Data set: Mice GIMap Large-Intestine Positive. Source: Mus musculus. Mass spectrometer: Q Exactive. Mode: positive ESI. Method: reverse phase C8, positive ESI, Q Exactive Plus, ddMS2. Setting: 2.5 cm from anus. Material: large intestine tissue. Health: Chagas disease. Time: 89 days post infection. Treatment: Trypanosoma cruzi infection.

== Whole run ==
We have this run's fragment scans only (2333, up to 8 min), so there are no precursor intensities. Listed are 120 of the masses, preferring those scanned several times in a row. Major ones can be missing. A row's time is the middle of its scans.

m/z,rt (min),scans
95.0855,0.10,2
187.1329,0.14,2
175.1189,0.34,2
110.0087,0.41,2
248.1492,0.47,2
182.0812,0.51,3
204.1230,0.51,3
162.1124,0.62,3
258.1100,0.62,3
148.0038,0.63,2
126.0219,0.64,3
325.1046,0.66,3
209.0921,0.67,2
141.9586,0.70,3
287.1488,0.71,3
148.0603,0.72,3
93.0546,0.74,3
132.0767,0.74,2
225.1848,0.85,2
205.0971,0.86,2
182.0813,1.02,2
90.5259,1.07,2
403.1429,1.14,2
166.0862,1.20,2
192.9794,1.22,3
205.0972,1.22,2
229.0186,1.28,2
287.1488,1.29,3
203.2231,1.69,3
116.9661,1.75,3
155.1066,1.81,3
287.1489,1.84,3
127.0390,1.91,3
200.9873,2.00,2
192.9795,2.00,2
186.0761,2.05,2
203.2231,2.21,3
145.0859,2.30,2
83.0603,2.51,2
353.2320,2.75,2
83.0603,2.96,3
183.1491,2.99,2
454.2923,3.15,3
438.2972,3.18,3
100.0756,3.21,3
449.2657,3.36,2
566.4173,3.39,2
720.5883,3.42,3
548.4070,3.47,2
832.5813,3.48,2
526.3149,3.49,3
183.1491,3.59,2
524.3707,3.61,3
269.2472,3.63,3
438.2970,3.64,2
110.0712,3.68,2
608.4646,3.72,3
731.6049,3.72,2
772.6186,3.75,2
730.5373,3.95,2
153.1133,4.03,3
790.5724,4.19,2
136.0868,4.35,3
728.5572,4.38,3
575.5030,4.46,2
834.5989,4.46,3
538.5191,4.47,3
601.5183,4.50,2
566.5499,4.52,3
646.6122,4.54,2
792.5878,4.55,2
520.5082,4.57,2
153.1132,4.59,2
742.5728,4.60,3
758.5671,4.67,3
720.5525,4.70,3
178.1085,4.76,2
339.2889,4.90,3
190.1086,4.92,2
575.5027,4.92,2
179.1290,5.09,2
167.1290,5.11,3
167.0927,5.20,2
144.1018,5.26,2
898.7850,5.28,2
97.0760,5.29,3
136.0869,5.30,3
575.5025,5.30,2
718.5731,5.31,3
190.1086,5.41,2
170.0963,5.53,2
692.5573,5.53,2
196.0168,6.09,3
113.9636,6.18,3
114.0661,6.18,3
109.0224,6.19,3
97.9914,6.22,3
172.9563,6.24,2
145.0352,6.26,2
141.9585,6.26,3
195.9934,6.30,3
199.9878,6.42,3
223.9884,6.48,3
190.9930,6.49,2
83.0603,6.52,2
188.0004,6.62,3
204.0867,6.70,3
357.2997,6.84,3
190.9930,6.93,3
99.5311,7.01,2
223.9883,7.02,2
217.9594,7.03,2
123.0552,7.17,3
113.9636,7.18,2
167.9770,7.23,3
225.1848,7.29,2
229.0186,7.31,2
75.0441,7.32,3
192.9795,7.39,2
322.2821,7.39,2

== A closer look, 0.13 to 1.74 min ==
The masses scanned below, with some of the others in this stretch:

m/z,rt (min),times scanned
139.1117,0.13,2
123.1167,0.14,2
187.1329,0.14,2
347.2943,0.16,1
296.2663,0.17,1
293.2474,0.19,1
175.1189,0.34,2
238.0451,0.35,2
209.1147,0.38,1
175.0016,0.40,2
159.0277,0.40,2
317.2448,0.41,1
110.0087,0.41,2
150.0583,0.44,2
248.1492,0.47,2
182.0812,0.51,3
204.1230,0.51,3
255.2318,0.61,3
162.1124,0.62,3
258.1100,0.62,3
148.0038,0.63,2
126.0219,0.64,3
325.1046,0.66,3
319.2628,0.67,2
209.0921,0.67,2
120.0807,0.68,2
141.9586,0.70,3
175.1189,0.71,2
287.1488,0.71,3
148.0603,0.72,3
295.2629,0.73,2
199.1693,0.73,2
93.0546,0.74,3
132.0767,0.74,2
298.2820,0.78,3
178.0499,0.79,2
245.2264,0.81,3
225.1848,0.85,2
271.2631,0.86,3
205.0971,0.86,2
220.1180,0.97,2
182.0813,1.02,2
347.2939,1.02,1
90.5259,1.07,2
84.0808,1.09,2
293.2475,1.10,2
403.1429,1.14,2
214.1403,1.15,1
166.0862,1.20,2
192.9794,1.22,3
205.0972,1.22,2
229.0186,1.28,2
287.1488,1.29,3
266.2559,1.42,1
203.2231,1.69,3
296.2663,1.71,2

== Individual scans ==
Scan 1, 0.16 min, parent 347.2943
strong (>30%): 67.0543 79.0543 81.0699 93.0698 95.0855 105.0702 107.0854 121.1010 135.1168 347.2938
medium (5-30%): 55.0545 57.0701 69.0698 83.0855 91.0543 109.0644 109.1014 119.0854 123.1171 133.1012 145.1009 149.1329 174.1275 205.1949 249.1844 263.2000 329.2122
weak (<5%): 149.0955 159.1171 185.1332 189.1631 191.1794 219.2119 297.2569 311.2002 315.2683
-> Probably FA 23:4, C23H38O2, as [M+H]+.
Annotated peaks: 347.2938 C23H39O2+ (precursor); 315.2683 C22H35O+; 297.2569 C22H33+; 263.2000 C17H27O2+; 249.1844 C16H25O2+; 205.1949 C15H25+; 191.1794 C14H23+; 189.1631 C14H21+; 185.1332 C14H17+; 159.1171 C12H15+; 149.1329 C11H17+; 149.0955 C10H13O+; 145.1009 C11H13+; 135.1168 C10H15+; 133.1012 C10H13+; 123.1171 C9H15+; 121.1010 C9H13+; 119.0854 C9H11+; 109.1014 C8H13+; 109.0644 C7H9O+; 107.0854 C8H11+; 105.0702 C8H9+; 95.0855 C7H11+; 93.0698 C7H9+; 91.0543 C7H7+; 83.0855 C6H11+; 81.0699 C6H9+; 79.0543 C6H7+; 69.0698 C5H9+; 67.0543 C5H7+; 57.0701 C4H9+; 55.0545 C4H7+

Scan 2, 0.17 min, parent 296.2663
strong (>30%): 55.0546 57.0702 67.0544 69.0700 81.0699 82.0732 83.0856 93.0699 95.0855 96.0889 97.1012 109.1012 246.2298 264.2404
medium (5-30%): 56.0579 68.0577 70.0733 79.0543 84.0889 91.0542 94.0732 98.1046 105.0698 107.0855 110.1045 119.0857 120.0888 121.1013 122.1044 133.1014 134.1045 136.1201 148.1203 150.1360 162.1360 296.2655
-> The ion is C19H35O2+. Class: Fatty Acyls. The selected precursor is its M+1 isotope peak.

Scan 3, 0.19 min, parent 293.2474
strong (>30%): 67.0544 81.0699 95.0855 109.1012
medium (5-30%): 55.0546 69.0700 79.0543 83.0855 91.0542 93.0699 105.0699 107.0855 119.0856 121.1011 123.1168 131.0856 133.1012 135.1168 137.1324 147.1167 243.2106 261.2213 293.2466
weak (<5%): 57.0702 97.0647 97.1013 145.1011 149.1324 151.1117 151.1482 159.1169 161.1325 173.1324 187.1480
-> A weak lead: FA 18:3 methyl ester, C19H32O2, [M+H]+.
Annotated peaks: 293.2466 C19H33O2+ (precursor); 261.2213 C18H29O+; 243.2106 C18H27+; 161.1325 C12H17+; 147.1167 C11H15+; 145.1011 C11H13+; 137.1324 C10H17+; 135.1168 C10H15+; 133.1012 C10H13+; 131.0856 C10H11+; 123.1168 C9H15+; 121.1011 C9H13+; 119.0856 C9H11+; 109.1012 C8H13+; 107.0855 C8H11+; 105.0699 C8H9+; 97.1013 C7H13+; 95.0855 C7H11+; 93.0699 C7H9+; 91.0542 C7H7+; 83.0855 C6H11+; 81.0699 C6H9+; 79.0543 C6H7+; 69.0700 C5H9+; 67.0544 C5H7+; 57.0702 C4H9+; 55.0546 C4H7+

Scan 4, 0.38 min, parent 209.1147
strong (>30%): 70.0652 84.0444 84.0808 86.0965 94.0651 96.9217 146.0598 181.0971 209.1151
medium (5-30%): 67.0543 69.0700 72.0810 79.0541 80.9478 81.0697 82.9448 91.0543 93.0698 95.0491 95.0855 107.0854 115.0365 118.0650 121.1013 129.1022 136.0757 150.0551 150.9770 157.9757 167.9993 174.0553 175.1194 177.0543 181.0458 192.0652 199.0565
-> By mass alone: 136.0757 C8H10NO+, 129.1022 C6H13N2O+, 95.0855 C7H11+, 86.0965 C5H12N+, 84.0808 C5H10N+, 81.0697 C6H9+, 72.0810 C4H10N+, 70.0652 C4H8N+, 69.0700 C5H9+, 67.0543 C5H7+.

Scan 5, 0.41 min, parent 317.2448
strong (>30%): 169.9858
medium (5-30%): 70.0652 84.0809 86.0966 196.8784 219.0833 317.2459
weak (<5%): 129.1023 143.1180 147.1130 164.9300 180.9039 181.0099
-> By mass alone: 86.0966 C5H12N+, 84.0809 C5H10N+, 70.0652 C4H8N+.

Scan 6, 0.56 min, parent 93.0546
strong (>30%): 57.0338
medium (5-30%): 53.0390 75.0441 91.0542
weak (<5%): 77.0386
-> Tentatively Glycerol, OCC(O)CO (C3H8O3, [M+H]+). Class: Organooxygen compounds.
Annotated peaks: 75.0441 C3H7O2+; 57.0338 C3H5O+
Possible structures for C3H8O3 [M+H]+ (probability): Glycerol, OCC(O)CO 0.57; other 0.43

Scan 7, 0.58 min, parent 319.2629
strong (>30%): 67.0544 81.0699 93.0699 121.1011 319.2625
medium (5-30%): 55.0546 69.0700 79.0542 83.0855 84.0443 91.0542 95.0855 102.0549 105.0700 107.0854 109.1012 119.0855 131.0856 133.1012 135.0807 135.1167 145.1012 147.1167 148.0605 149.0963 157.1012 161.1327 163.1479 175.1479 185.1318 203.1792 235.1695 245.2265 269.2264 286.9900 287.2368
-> Precursor loses CH4O to 287.2368. By mass alone: 163.1479 C12H19+, 161.1327 C12H17+, 149.0963 C10H13O+, 147.1167 C11H15+, 145.1012 C11H13+, 135.1167 C10H15+, 135.0807 C9H11O+, 133.1012 C10H13+, 131.0856 C10H11+, 121.1011 C9H13+, 119.0855 C9H11+, 109.1012 C8H13+, 107.0854 C8H11+, 105.0700 C8H9+, 102.0549 C4H8NO2+, 95.0855 C7H11+, 93.0699 C7H9+, 91.0542 C7H7+, 84.0443 C4H6NO+, 83.0855 C6H11+, 81.0699 C6H9+, 79.0542 C6H7+, 69.0700 C5H9+, 67.0544 C5H7+, 55.0546 C4H7+.

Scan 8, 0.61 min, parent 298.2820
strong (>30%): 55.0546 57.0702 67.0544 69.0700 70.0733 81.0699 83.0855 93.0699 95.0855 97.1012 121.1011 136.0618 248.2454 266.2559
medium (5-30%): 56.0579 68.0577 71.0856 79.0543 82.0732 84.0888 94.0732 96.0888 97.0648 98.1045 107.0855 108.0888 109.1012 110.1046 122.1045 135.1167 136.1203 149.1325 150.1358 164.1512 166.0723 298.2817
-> Best ion formula, uncertain: C19H37O2+. The selected precursor is its M+1 isotope peak.

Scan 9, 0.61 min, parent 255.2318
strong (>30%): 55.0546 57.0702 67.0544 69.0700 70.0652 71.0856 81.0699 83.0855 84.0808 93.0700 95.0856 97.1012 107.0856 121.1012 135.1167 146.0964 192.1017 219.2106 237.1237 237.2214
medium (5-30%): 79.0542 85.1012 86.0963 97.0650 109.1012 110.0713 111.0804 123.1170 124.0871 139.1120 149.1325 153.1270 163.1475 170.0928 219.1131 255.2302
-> Precursor loses H2O to 237.2214, 2 H2O to 219.2106. By mass alone: 153.1270 C10H17O+, 139.1120 C9H15O+, 123.1170 C9H15+, 111.0804 C7H11O+, 109.1012 C8H13+, 97.1012 C7H13+, 97.0650 C6H9O+, 95.0856 C7H11+, 85.1012 C6H13+, 83.0855 C6H11+, 81.0699 C6H9+, 71.0856 C5H11+, 69.0700 C5H9+, 67.0544 C5H7+, 57.0702 C4H9+, 55.0546 C4H7+.

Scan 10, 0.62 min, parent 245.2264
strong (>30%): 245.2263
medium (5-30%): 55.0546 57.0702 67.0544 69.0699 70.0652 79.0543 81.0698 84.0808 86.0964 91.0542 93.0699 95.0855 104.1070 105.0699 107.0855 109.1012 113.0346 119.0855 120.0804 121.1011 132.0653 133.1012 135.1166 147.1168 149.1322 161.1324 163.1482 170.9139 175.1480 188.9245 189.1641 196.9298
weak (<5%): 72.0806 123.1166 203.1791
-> Precursor loses C3H6 to 203.1791, C4H8 to 189.1641. By mass alone: 163.1482 C12H19+, 161.1324 C12H17+, 149.1322 C11H17+, 147.1168 C11H15+, 135.1166 C10H15+, 133.1012 C10H13+, 123.1166 C9H15+, 121.1011 C9H13+, 119.0855 C9H11+, 109.1012 C8H13+, 107.0855 C8H11+, 105.0699 C8H9+, 95.0855 C7H11+, 93.0699 C7H9+, 91.0542 C7H7+, 81.0698 C6H9+, 79.0543 C6H7+, 69.0699 C5H9+, 67.0544 C5H7+, 57.0702 C4H9+, 55.0546 C4H7+.

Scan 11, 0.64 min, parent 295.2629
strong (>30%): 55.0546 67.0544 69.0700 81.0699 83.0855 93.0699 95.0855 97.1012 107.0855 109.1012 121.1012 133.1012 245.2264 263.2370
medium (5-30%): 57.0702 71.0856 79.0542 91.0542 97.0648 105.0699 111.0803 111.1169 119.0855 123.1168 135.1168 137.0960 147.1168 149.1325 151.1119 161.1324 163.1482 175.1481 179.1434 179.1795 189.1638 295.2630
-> A weak lead: FA 18:1;O methyl ester, C19H36O3, [M+H-H2O]+.
Annotated peaks: 295.2630 C19H35O2+ (precursor); 263.2370 C18H31O+; 245.2264 C18H29+; 179.1795 C13H23+; 179.1434 C12H19O+; 163.1482 C12H19+; 161.1324 C12H17+; 151.1119 C10H15O+; 149.1325 C11H17+; 147.1168 C11H15+; 137.0960 C9H13O+; 135.1168 C10H15+; 133.1012 C10H13+; 123.1168 C9H15+; 121.1012 C9H13+; 119.0855 C9H11+; 111.1169 C8H15+; 111.0803 C7H11O+; 109.1012 C8H13+; 107.0855 C8H11+; 105.0699 C8H9+; 97.1012 C7H13+; 97.0648 C6H9O+; 95.0855 C7H11+; 93.0699 C7H9+; 91.0542 C7H7+; 83.0855 C6H11+; 81.0699 C6H9+; 79.0542 C6H7+; 71.0856 C5H11+; 69.0700 C5H9+; 67.0544 C5H7+; 57.0702 C4H9+; 55.0546 C4H7+

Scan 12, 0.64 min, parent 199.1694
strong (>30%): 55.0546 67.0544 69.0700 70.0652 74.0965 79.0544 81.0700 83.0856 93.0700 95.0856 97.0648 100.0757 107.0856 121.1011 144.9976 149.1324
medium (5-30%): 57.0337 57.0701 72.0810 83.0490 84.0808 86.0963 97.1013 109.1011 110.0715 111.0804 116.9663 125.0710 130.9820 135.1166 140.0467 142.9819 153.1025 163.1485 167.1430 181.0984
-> Precursor loses CH4O to 167.1430, 2 H2O to 163.1485. By mass alone: 167.1430 C11H19O+, 111.0804 C7H11O+, 109.1011 C8H13+, 97.1013 C7H13+, 97.0648 C6H9O+, 95.0856 C7H11+, 83.0856 C6H11+, 83.0490 C5H7O+, 81.0700 C6H9+, 69.0700 C5H9+, 67.0544 C5H7+, 57.0701 C4H9+, 57.0337 C3H5O+, 55.0546 C4H7+.

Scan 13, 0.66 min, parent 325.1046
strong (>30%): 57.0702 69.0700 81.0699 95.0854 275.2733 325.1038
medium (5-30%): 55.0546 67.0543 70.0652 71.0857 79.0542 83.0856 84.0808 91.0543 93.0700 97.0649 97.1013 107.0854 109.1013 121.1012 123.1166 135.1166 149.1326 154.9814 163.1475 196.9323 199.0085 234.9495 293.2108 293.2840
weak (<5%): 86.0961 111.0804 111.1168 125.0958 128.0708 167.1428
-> By mass alone: 167.1428 C11H19O+, 135.1166 C10H15+, 128.0708 C6H10NO2+, 125.0958 C8H13O+, 123.1166 C9H15+, 121.1012 C9H13+, 111.1168 C8H15+, 111.0804 C7H11O+, 109.1013 C8H13+, 107.0854 C8H11+, 97.1013 C7H13+, 97.0649 C6H9O+, 95.0854 C7H11+, 93.0700 C7H9+, 91.0543 C7H7+, 86.0961 C5H12N+, 84.0808 C5H10N+, 83.0856 C6H11+, 81.0699 C6H9+, 79.0542 C6H7+, 71.0857 C5H11+, 70.0652 C4H8N+, 69.0700 C5H9+, 67.0543 C5H7+, 57.0702 C4H9+, 55.0546 C4H7+.

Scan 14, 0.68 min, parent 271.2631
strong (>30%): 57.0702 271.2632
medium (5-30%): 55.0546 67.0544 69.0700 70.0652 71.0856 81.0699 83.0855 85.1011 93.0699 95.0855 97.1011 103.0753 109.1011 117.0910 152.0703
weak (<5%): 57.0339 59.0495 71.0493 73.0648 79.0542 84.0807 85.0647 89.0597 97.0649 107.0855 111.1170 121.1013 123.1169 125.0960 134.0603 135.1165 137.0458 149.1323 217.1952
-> By mass alone: 117.0910 C6H13O2+, 111.1170 C8H15+, 103.0753 C5H11O2+, 97.1011 C7H13+, 89.0597 C4H9O2+, 85.1011 C6H13+, 85.0647 C5H9O+, 83.0855 C6H11+, 73.0648 C4H9O+, 71.0856 C5H11+, 71.0493 C4H7O+, 70.0652 C4H8N+, 69.0700 C5H9+, 67.0544 C5H7+, 59.0495 C3H7O+, 57.0702 C4H9+, 57.0339 C3H5O+, 55.0546 C4H7+.

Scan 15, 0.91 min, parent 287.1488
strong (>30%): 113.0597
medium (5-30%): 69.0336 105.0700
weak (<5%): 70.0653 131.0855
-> [M+H]+ of C14H22O6, probably C=C(C)C(=O)OCCOCCOCCOC(=O)C(=C)C. Class: Carboxylic acids and derivatives.
Annotated peaks: 113.0597 C6H9O2+; 105.0700 C8H9+; 69.0336 C4H5O+
Possible structures for C14H22O6 [M+H]+ (probability): C=C(C)C(=O)OCCOCCOCCOC(=O)C(=C)C 0.70; other 0.30

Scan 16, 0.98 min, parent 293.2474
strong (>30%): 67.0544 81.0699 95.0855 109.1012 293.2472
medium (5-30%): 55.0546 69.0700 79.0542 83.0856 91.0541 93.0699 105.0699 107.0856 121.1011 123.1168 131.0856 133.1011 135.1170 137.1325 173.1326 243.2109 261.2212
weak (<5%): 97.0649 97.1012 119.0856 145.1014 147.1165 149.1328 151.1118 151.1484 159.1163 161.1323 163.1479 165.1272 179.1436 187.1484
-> A weak lead: FA 18:3 methyl ester, C19H32O2, [M+H]+.
Annotated peaks: 293.2472 C19H33O2+ (precursor); 261.2212 C18H29O+; 243.2109 C18H27+; 161.1323 C12H17+; 159.1163 C12H15+; 151.1484 C11H19+; 149.1328 C11H17+; 147.1165 C11H15+; 145.1014 C11H13+; 137.1325 C10H17+; 135.1170 C10H15+; 133.1011 C10H13+; 131.0856 C10H11+; 123.1168 C9H15+; 121.1011 C9H13+; 119.0856 C9H11+; 109.1012 C8H13+; 107.0856 C8H11+; 105.0699 C8H9+; 97.1012 C7H13+; 95.0855 C7H11+; 93.0699 C7H9+; 91.0541 C7H7+; 83.0856 C6H11+; 81.0699 C6H9+; 79.0542 C6H7+; 69.0700 C5H9+; 67.0544 C5H7+; 55.0546 C4H7+

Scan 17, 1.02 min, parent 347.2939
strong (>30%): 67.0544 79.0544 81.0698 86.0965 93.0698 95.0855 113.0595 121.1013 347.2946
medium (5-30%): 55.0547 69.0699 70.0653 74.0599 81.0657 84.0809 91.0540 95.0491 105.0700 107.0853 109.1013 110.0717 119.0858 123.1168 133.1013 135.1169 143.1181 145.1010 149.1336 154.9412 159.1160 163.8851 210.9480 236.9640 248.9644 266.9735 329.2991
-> By mass alone: 145.1010 C11H13+, 143.1181 C7H15N2O+, 135.1169 C10H15+, 133.1013 C10H13+, 123.1168 C9H15+, 121.1013 C9H13+, 119.0858 C9H11+, 113.0595 C6H9O2+, 110.0717 C5H8N3+, 109.1013 C8H13+, 107.0853 C8H11+, 105.0700 C8H9+, 95.0855 C7H11+, 95.0491 C6H7O+, 93.0698 C7H9+, 91.0540 C7H7+, 86.0965 C5H12N+, 84.0809 C5H10N+, 81.0698 C6H9+, 79.0544 C6H7+, 74.0599 C3H8NO+, 70.0653 C4H8N+, 69.0699 C5H9+, 67.0544 C5H7+, 55.0547 C4H7+.

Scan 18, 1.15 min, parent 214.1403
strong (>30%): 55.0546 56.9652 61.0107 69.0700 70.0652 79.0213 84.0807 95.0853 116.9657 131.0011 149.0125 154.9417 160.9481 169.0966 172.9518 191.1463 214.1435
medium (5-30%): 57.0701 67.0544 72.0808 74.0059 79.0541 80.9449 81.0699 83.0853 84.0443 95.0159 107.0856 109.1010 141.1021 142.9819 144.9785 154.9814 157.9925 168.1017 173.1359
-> By mass alone: 141.1021 C7H13N2O+, 72.0808 C4H10N+, 57.0701 C4H9+.

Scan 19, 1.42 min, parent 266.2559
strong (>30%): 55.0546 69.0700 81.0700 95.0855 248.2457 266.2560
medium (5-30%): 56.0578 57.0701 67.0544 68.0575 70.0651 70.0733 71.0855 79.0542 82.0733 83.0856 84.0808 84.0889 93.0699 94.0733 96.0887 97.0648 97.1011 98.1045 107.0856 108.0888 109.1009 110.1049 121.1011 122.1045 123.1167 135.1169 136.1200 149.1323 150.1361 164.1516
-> Precursor loses H2O to 248.2457. By mass alone: 71.0855 C5H11+, 57.0701 C4H9+, 55.0546 C4H7+.

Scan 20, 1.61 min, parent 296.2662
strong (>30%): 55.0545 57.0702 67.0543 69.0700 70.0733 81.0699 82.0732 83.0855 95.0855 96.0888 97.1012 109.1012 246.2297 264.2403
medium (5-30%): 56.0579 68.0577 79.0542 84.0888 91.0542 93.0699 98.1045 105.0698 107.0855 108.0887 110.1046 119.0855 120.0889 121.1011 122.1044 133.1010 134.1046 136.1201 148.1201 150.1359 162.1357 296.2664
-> The ion is C19H35O2+. Class: Fatty Acyls. The selected precursor is its M+1 isotope peak.

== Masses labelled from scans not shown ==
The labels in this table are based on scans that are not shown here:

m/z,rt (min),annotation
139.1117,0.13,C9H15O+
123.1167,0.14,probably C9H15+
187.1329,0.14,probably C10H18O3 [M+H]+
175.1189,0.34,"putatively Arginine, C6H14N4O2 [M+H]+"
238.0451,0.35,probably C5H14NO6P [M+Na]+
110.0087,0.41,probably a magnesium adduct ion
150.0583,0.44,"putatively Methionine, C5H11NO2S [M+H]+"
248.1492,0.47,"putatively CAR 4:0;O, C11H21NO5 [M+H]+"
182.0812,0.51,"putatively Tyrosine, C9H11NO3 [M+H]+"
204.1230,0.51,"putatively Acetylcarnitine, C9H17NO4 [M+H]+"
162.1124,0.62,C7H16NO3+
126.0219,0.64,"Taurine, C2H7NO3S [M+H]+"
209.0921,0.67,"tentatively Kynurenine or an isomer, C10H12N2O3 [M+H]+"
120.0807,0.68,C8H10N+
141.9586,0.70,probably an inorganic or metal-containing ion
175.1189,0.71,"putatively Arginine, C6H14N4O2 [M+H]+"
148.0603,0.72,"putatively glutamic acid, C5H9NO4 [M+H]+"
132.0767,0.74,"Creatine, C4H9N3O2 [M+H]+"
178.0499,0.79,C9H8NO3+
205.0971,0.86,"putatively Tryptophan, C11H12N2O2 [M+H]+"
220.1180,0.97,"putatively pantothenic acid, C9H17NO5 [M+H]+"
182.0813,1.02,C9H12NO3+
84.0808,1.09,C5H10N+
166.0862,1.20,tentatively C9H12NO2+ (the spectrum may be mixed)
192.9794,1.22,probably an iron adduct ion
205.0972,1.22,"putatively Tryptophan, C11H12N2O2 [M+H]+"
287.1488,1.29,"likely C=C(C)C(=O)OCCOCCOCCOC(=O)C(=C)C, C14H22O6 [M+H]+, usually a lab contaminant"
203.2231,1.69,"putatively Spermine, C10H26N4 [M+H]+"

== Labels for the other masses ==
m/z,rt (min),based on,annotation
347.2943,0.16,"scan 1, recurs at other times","likely FA 23:4, C23H38O2 [M+H]+ (perhaps background, or a peak's tail)"
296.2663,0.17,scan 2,perhaps an isotope peak of C19H35O2+
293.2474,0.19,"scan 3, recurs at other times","tentatively FA 18:3 methyl ester, C19H32O2 [M+H]+ (perhaps background, or a peak's tail)"
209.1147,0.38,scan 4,unlabelled
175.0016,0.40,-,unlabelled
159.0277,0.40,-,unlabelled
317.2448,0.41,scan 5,unlabelled
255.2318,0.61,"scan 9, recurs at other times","unlabelled (perhaps background, or a peak's tail)"
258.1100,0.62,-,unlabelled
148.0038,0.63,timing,probably [M+Na]+ of the molecule that gives 126.0219 (Taurine)
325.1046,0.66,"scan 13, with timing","probably [M+K]+ of the molecule that gives 287.1488 (likely C=C(C)C(=O)OCCOCCOCCOC(=O)C(=C)C), usually a lab contaminant"
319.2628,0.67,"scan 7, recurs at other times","unlabelled (perhaps background, or a peak's tail)"
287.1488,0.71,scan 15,"likely C=C(C)C(=O)OCCOCCOCCOC(=O)C(=C)C, C14H22O6 [M+H]+, usually a lab contaminant"
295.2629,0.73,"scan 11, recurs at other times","tentatively FA 18:1;O methyl ester, C19H36O3 [M+H-H2O]+ (perhaps background, or a peak's tail)"
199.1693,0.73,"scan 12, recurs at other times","unlabelled (perhaps background, or a peak's tail)"
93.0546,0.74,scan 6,"tentatively Glycerol, C3H8O3 [M+H]+"
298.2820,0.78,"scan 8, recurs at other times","perhaps an isotope peak of C19H37O2+ (perhaps background, or a peak's tail)"
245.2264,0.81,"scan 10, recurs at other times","unlabelled (perhaps background, or a peak's tail)"
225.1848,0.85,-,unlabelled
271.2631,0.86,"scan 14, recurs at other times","unlabelled (perhaps background, or a peak's tail)"
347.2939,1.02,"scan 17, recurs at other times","unlabelled (perhaps background, or a peak's tail)"
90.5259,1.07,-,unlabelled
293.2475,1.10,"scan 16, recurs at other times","tentatively FA 18:3 methyl ester, C19H32O2 [M+H]+ (perhaps background, or a peak's tail)"
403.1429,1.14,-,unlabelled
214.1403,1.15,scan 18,unlabelled
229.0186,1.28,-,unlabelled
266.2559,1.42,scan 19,unlabelled
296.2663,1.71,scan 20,perhaps an isotope peak of C19H35O2+

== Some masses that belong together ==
- At 0.64 min, 2 masses probably come from one molecule, Taurine (C2H7NO3S): 126.0219 [M+H]+ and 148.0038 [M+Na]+.
- At 0.71 min, 2 masses probably come from one molecule, likely C=C(C)C(=O)OCCOCCOCCOC(=O)C(=C)C (C14H22O6), usually a lab contaminant: 287.1488 [M+H]+ and 325.1046 [M+K]+.